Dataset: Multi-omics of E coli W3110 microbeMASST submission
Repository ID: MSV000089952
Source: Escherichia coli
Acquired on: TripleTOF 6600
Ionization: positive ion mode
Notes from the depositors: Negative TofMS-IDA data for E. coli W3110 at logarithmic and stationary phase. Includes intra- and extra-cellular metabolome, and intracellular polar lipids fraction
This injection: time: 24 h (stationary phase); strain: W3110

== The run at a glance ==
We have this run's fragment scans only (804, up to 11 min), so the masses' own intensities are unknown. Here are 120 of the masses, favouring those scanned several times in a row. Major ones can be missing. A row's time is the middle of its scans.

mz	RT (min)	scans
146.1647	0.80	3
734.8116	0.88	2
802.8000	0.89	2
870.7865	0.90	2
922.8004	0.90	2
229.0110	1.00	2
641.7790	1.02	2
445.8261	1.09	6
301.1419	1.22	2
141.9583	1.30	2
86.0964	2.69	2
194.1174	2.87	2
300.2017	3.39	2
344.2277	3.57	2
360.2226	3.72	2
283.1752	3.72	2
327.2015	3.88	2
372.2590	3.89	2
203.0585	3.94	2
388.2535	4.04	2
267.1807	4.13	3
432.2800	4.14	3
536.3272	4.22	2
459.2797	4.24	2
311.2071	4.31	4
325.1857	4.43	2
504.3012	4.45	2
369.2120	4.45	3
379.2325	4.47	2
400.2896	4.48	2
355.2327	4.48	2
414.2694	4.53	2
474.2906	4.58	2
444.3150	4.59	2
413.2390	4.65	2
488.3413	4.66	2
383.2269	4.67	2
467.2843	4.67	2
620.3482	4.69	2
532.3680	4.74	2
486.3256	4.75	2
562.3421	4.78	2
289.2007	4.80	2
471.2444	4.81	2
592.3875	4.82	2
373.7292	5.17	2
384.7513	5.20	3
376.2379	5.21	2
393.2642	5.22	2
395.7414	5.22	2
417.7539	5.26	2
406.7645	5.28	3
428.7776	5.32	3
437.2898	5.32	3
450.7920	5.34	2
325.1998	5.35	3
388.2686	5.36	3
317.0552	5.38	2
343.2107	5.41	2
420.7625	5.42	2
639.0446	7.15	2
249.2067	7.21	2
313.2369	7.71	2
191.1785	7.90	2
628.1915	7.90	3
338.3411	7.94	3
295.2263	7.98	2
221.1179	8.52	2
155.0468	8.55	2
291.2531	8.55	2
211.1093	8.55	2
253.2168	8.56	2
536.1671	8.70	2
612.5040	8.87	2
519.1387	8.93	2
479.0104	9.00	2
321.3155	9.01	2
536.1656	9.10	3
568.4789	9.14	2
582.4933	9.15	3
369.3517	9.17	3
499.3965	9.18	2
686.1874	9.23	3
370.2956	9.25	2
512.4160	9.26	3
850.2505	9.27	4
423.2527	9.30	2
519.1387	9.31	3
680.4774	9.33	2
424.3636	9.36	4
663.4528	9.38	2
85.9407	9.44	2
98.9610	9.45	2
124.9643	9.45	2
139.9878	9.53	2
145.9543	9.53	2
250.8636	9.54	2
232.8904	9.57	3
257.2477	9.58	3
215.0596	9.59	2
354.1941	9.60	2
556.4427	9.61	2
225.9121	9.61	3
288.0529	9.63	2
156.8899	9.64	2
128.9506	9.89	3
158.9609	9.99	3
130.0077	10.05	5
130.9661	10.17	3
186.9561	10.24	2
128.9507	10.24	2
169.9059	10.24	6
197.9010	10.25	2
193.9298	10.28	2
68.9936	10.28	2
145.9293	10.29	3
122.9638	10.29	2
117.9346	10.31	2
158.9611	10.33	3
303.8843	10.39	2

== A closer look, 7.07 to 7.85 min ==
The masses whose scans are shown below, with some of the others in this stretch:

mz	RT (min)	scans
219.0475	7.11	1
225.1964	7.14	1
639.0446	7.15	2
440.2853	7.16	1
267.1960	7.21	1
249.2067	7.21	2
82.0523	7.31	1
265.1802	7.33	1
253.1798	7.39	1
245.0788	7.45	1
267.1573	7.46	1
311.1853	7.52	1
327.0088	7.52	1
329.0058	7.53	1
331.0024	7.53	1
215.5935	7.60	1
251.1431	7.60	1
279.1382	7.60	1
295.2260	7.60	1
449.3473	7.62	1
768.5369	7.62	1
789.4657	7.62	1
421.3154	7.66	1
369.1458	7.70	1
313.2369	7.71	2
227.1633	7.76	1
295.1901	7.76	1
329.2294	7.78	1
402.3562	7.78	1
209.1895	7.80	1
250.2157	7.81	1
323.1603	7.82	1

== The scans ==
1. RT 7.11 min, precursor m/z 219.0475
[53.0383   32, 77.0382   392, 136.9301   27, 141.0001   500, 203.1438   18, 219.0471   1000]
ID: Composition C12H11O2S+; not identified further. (p = 1.00). Class: Benzene and substituted derivatives.
Peaks: 53.0383: C4H5+; 77.0382: C6H5+; 141.0001: C6H5O2S+; 219.0471: C12H11O2S+ (precursor)

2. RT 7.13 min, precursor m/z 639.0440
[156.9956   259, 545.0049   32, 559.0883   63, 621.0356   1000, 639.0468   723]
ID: Losses from the precursor: H2O to 621.0356. Ranked ion formulas (unconfirmed): C17H25N2O20P2+, score 0.40.

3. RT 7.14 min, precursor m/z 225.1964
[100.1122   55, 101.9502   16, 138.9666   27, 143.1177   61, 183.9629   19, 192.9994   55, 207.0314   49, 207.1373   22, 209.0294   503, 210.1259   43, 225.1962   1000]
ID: Ion formula probably C13H25N2O+.

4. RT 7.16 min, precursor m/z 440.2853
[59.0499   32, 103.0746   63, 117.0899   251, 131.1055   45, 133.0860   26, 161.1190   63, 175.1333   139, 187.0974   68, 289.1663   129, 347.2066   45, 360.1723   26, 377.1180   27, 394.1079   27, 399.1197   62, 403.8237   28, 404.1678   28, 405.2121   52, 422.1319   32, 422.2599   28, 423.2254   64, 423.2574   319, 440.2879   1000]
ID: Losses from the precursor: NH3 to 423.2574. Ranked ion formulas (unconfirmed): C20H42NO9+, score 0.80. Top candidate: [M+NH4]+ of C20H38O9. Under C20H42NO9+: assigned ions: 423.2574 C20H39O9+, 347.2066 C17H31O7+, 187.0974 C9H15O4+, 175.1333 C9H19O3+, 133.0860 C6H13O3+, 131.1055 C7H15O2+, 117.0899 C6H13O2+, 103.0746 C5H11O2+, 59.0499 C3H7O+.

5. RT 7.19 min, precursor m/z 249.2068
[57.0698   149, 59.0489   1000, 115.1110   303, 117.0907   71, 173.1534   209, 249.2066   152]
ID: C13H29O4+; most likely C13H28O4 as [M+H]+. No structure assigned. (p = 0.99). Class: Organooxygen compounds.
Peaks: 57.0698: C4H9+; 59.0489: C3H7O+; 115.1110: C7H15O+; 117.0907: C6H13O2+; 173.1534: C10H21O2+; 249.2066: C13H29O4+ (precursor)
Possible structures for C13H28O4 [M+H]+ (probability): Tri(propylene glycol) butyl ether, CCCCOCC(C)OCC(C)OCC(C)O, p=11%; 2-[2-(2-butoxypropoxy)propoxy]propan-1-ol, CCCCOC(C)COC(C)COC(C)CO, p=4%; 3-[3-(3-butoxypropoxy)propoxy]propan-1-ol, CCCCOCCCOCCCOCCCO, p=3%; something else, p=82%

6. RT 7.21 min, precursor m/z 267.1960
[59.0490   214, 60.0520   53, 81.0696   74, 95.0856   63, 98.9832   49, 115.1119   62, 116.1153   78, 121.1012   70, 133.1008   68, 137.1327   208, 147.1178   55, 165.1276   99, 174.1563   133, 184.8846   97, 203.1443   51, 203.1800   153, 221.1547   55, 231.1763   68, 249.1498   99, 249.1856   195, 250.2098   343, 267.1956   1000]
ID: C16H27O3+; most likely C16H26O3 as [M+H]+. No structure assigned. (p = 0.85).
Peaks: 59.0490: C3H7O+; 81.0696: C6H9+; 95.0856: C7H11+; 115.1119: C7H15O+; 121.1012: C9H13+; 133.1008: C10H13+; 137.1327: C10H17+; 147.1178: C11H15+; 165.1276: C11H17O+; 203.1443: C14H19O+; 203.1800: C15H23+; 221.1547: C14H21O2+; 249.1856: C16H25O2+; 267.1956: C16H27O3+ (precursor)

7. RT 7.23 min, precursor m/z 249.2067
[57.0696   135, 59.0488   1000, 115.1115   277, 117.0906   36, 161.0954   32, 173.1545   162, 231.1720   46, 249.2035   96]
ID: C13H29O4+; most likely C13H28O4 as [M+H]+. No structure assigned. (p = 0.96). Class: Organooxygen compounds.
Peaks: 57.0696: C4H9+; 59.0488: C3H7O+; 115.1115: C7H15O+; 173.1545: C10H21O2+; 249.2035: C13H29O4+ (precursor)
Possible structures for C13H28O4 [M+H]+ (probability): Tri(propylene glycol) butyl ether, CCCCOCC(C)OCC(C)OCC(C)O, p=11%; 2-[2-(2-butoxypropoxy)propoxy]propan-1-ol, CCCCOC(C)COC(C)COC(C)CO, p=4%; 3-[3-(3-butoxypropoxy)propoxy]propan-1-ol, CCCCOCCCOCCCOCCCO, p=3%; something else, p=82%

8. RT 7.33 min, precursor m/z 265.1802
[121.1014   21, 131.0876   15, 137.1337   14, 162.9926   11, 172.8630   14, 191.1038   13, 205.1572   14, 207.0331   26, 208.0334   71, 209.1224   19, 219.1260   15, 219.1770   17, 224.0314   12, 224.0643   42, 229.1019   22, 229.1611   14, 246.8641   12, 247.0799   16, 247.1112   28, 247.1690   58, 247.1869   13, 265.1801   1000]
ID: Ion formula probably C16H25O3+.

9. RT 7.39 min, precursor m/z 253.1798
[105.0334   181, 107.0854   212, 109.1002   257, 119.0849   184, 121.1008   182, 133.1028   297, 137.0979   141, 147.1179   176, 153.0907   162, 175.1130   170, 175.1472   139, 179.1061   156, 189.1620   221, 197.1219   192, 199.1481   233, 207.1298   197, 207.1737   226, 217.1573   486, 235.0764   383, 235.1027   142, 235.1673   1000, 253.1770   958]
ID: Losses from the precursor: 2 H2O to 217.1573, CH2O2 to 207.1737, 3 H2O to 199.1481. Fragments with one fitting formula: 121.1008 C9H13+, 119.0849 C9H11+, 107.0854 C8H11+.

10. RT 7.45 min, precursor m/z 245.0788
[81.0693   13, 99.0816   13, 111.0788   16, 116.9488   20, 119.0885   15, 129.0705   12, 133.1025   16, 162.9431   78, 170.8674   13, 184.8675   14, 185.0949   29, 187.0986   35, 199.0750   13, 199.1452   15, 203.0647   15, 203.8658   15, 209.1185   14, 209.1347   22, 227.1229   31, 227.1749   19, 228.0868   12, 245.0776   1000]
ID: Fragments with one fitting formula: 129.0705 C10H9+, 81.0693 C6H9+.

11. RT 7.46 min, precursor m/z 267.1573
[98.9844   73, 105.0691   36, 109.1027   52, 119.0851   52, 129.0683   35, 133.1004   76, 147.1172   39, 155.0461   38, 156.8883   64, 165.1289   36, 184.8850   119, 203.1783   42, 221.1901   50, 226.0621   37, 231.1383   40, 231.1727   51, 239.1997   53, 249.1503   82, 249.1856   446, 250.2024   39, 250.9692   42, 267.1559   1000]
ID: Fragments with one fitting formula: 119.0851 C9H11+.

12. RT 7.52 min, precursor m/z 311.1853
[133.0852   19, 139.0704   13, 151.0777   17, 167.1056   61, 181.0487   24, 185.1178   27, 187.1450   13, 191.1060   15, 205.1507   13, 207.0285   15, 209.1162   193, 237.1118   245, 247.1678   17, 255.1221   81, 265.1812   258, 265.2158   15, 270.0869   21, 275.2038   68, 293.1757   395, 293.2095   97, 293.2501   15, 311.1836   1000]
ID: C17H27O5+; most likely C17H26O5 as [M+H]+. No structure assigned. (p = 0.87).
Peaks: 167.1056: C10H15O2+; 181.0487: C9H9O4+; 185.1178: C10H17O3+; 209.1162: C12H17O3+; 237.1118: C13H17O4+; 247.1678: C16H23O2+; 255.1221: C13H19O5+; 265.1812: C16H25O3+; 293.1757: C17H25O4+; 311.1836: C17H27O5+ (precursor)

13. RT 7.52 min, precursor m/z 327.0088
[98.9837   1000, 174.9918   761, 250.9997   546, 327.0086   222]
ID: Ion formula probably C9H19Cl3O4P+. (p = 0.80).
Possible structures for C9H18Cl3O4P [M+H]+ (probability): Tris(2-chloropropyl) phosphate, CC(Cl)COP(=O)(OCC(C)Cl)OCC(C)Cl, p=39%; Tris(1-chloro-2-propyl)phosphate, CC(CCl)OP(=O)(OC(C)CCl)OC(C)CCl, p=17%; bis(1-chloropropan-2-yl) 2-chloropropyl phosphate, CC(Cl)COP(=O)(OC(C)CCl)OC(C)CCl, p=6%; 1-chloropropan-2-yl bis(2-chloropropyl) phosphate, CC(Cl)COP(=O)(OCC(C)Cl)OC(C)CCl, p=4%; Tris(3-chloropropyl) phosphate, O=P(OCCCCl)(OCCCCl)OCCCCl, p=4%; something else, p=30%

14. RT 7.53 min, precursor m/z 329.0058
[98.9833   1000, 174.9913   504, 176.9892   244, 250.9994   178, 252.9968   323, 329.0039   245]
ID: Ion formula probably C9H19Cl3O4P+. What was isolated is the M+2 isotope of that ion. (p = 0.69)

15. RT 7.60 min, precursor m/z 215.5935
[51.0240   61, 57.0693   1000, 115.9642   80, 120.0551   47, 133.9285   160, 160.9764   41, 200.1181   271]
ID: No annotation.

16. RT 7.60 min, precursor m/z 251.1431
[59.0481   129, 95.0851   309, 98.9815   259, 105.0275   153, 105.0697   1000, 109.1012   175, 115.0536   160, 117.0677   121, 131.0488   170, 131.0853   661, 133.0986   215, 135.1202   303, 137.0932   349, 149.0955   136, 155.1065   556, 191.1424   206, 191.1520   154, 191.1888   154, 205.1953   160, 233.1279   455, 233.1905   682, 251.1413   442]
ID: Ion formula probably C18H19O+.

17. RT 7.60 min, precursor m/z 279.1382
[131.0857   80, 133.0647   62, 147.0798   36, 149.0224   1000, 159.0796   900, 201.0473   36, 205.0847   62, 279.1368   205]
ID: Ion formula probably C19H19O2+. The call may need more than this one scan.

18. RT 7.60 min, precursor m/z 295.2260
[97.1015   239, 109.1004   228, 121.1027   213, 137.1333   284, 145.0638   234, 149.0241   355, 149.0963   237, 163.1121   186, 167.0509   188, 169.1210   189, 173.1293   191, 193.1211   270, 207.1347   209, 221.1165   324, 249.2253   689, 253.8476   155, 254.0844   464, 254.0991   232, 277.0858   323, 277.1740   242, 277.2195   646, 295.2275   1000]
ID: Ion formula probably C18H31O3+.

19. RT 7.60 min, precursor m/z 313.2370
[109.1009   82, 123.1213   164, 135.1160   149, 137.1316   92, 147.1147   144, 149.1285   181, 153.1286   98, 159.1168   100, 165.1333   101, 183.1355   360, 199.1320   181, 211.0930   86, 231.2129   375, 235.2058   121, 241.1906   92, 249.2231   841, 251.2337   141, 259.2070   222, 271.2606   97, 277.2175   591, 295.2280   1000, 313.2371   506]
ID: C18H33O4+; most likely C18H32O4 as [M+H]+. No structure assigned.

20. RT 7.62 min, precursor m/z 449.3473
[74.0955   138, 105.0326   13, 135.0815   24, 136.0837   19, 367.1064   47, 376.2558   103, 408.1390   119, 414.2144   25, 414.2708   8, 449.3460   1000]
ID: Fragments with one fitting formula: 135.0815 C9H11O+, 74.0955 C4H12N+.

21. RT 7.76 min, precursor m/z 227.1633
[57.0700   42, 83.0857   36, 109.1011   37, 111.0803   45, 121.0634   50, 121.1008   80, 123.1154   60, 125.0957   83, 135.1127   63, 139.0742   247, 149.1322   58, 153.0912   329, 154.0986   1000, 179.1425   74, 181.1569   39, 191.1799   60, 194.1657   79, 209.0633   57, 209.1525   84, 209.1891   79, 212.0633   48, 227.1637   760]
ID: C13H23O3+; most likely C13H22O3 as [M+H]+. No structure assigned. (p = 0.97).
Peaks: 57.0700: C4H9+; 111.0803: C7H11O+; 121.1008: C9H13+; 125.0957: C8H13O+; 139.0742: C8H11O2+; 149.1322: C11H17+; 153.0912: C9H13O2+; 179.1425: C12H19O+; 209.1525: C13H21O2+; 227.1637: C13H23O3+ (precursor)

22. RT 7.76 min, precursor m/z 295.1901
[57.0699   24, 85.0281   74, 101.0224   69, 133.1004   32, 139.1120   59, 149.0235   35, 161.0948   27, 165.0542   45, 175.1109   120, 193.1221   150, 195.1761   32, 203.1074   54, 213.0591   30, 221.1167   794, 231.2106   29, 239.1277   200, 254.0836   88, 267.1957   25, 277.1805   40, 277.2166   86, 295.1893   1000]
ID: C17H27O4+; most likely C17H26O4 as [M+H]+. No structure assigned. (p = 0.89).
Peaks: 85.0281: C4H5O2+; 101.0224: C4H5O3+; 139.1120: C9H15O+; 149.0235: C8H5O3+; 165.0542: C9H9O3+; 175.1109: C12H15O+; 193.1221: C12H17O2+; 221.1167: C13H17O3+; 239.1277: C13H19O4+; 277.1805: C17H25O3+; 295.1893: C17H27O4+ (precursor)

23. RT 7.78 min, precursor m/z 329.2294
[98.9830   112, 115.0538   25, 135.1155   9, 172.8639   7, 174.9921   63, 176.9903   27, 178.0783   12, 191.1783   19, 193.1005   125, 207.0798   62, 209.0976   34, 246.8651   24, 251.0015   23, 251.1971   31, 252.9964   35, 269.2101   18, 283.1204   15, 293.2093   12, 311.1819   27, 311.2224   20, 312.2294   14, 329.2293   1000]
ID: Fragments with one fitting formula: 115.0538 C9H7+.

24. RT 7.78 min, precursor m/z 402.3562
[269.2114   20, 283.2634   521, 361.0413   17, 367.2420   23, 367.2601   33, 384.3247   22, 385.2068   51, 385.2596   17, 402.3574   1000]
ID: Ranked ion formulas (unconfirmed): C23H48NO4+, score 0.20.

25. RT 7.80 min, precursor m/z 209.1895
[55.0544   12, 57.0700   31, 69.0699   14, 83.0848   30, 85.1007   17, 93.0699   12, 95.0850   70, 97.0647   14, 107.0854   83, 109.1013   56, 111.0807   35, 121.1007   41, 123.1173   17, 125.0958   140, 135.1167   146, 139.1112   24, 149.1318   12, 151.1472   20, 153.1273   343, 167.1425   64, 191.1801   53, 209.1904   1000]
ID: Composition C14H25O+; not identified further. (p = 1.00).
Peaks: 57.0700: C4H9+; 69.0699: C5H9+; 83.0848: C6H11+; 85.1007: C6H13+; 95.0850: C7H11+; 107.0854: C8H11+; 109.1013: C8H13+; 111.0807: C7H11O+; 121.1007: C9H13+; 123.1173: C9H15+; 125.0958: C8H13O+; 135.1167: C10H15+; 139.1112: C9H15O+; 151.1472: C11H19+; 153.1273: C10H17O+; 167.1425: C11H19O+; 191.1801: C14H23+; 209.1904: C14H25O+ (precursor)

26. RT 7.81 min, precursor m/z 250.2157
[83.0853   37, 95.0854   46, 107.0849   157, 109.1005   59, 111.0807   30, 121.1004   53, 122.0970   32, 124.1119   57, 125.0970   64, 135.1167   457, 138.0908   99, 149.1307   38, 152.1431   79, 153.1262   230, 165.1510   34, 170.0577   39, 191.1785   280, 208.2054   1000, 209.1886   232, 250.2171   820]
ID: Composition C16H28NO+; not identified further. (p = 0.99).
Peaks: 95.0854: C7H11+; 107.0849: C8H11+; 109.1005: C8H13+; 121.1004: C9H13+; 124.1119: C8H14N+; 125.0970: C8H13O+; 135.1167: C10H15+; 138.0908: C8H12NO+; 152.1431: C10H18N+; 153.1262: C10H17O+; 191.1785: C14H23+; 208.2054: C14H26N+; 209.1886: C14H25O+; 250.2171: C16H28NO+ (precursor)

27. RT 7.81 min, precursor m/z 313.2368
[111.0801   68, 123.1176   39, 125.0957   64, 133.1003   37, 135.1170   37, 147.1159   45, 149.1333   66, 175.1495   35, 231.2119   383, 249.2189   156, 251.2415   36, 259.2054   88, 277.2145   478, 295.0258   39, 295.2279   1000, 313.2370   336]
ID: Ion formula probably C18H33O4+. This ion alone may not settle the call. (p = 0.89).
Peaks: 111.0801: C7H11O+; 125.0957: C8H13O+; 147.1159: C11H15+; 149.1333: C11H17+; 231.2119: C17H27+; 259.2054: C18H27O+; 277.2145: C18H29O2+; 295.2279: C18H31O3+; 313.2370: C18H33O4+ (precursor)

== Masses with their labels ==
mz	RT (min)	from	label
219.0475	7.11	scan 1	C12H11O2S+
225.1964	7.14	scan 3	tentatively C13H25N2O+
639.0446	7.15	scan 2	unassigned
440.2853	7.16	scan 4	unassigned
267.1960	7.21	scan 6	probably C16H26O3 [M+H]+
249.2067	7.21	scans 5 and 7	probably C13H28O4 [M+H]+
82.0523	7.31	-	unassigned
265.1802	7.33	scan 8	tentatively C16H25O3+
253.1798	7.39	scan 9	unassigned
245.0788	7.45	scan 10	unassigned
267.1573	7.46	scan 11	unassigned
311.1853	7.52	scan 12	probably C17H26O5 [M+H]+
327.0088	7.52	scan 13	tentatively C9H19Cl3O4P+
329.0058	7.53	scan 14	perhaps an isotope peak of C9H19Cl3O4P+
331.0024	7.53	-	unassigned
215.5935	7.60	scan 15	unassigned
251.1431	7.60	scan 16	tentatively C18H19O+
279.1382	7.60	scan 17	tentatively C19H19O2+
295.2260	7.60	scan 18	tentatively C18H31O3+
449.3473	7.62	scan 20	unassigned
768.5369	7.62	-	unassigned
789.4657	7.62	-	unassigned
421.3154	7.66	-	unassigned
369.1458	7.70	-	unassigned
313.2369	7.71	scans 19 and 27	probably C18H32O4 [M+H]+
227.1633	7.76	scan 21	probably C13H22O3 [M+H]+
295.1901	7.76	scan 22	probably C17H26O4 [M+H]+
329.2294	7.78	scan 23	unassigned
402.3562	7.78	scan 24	unassigned
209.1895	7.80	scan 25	C14H25O+
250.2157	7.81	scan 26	C16H28NO+
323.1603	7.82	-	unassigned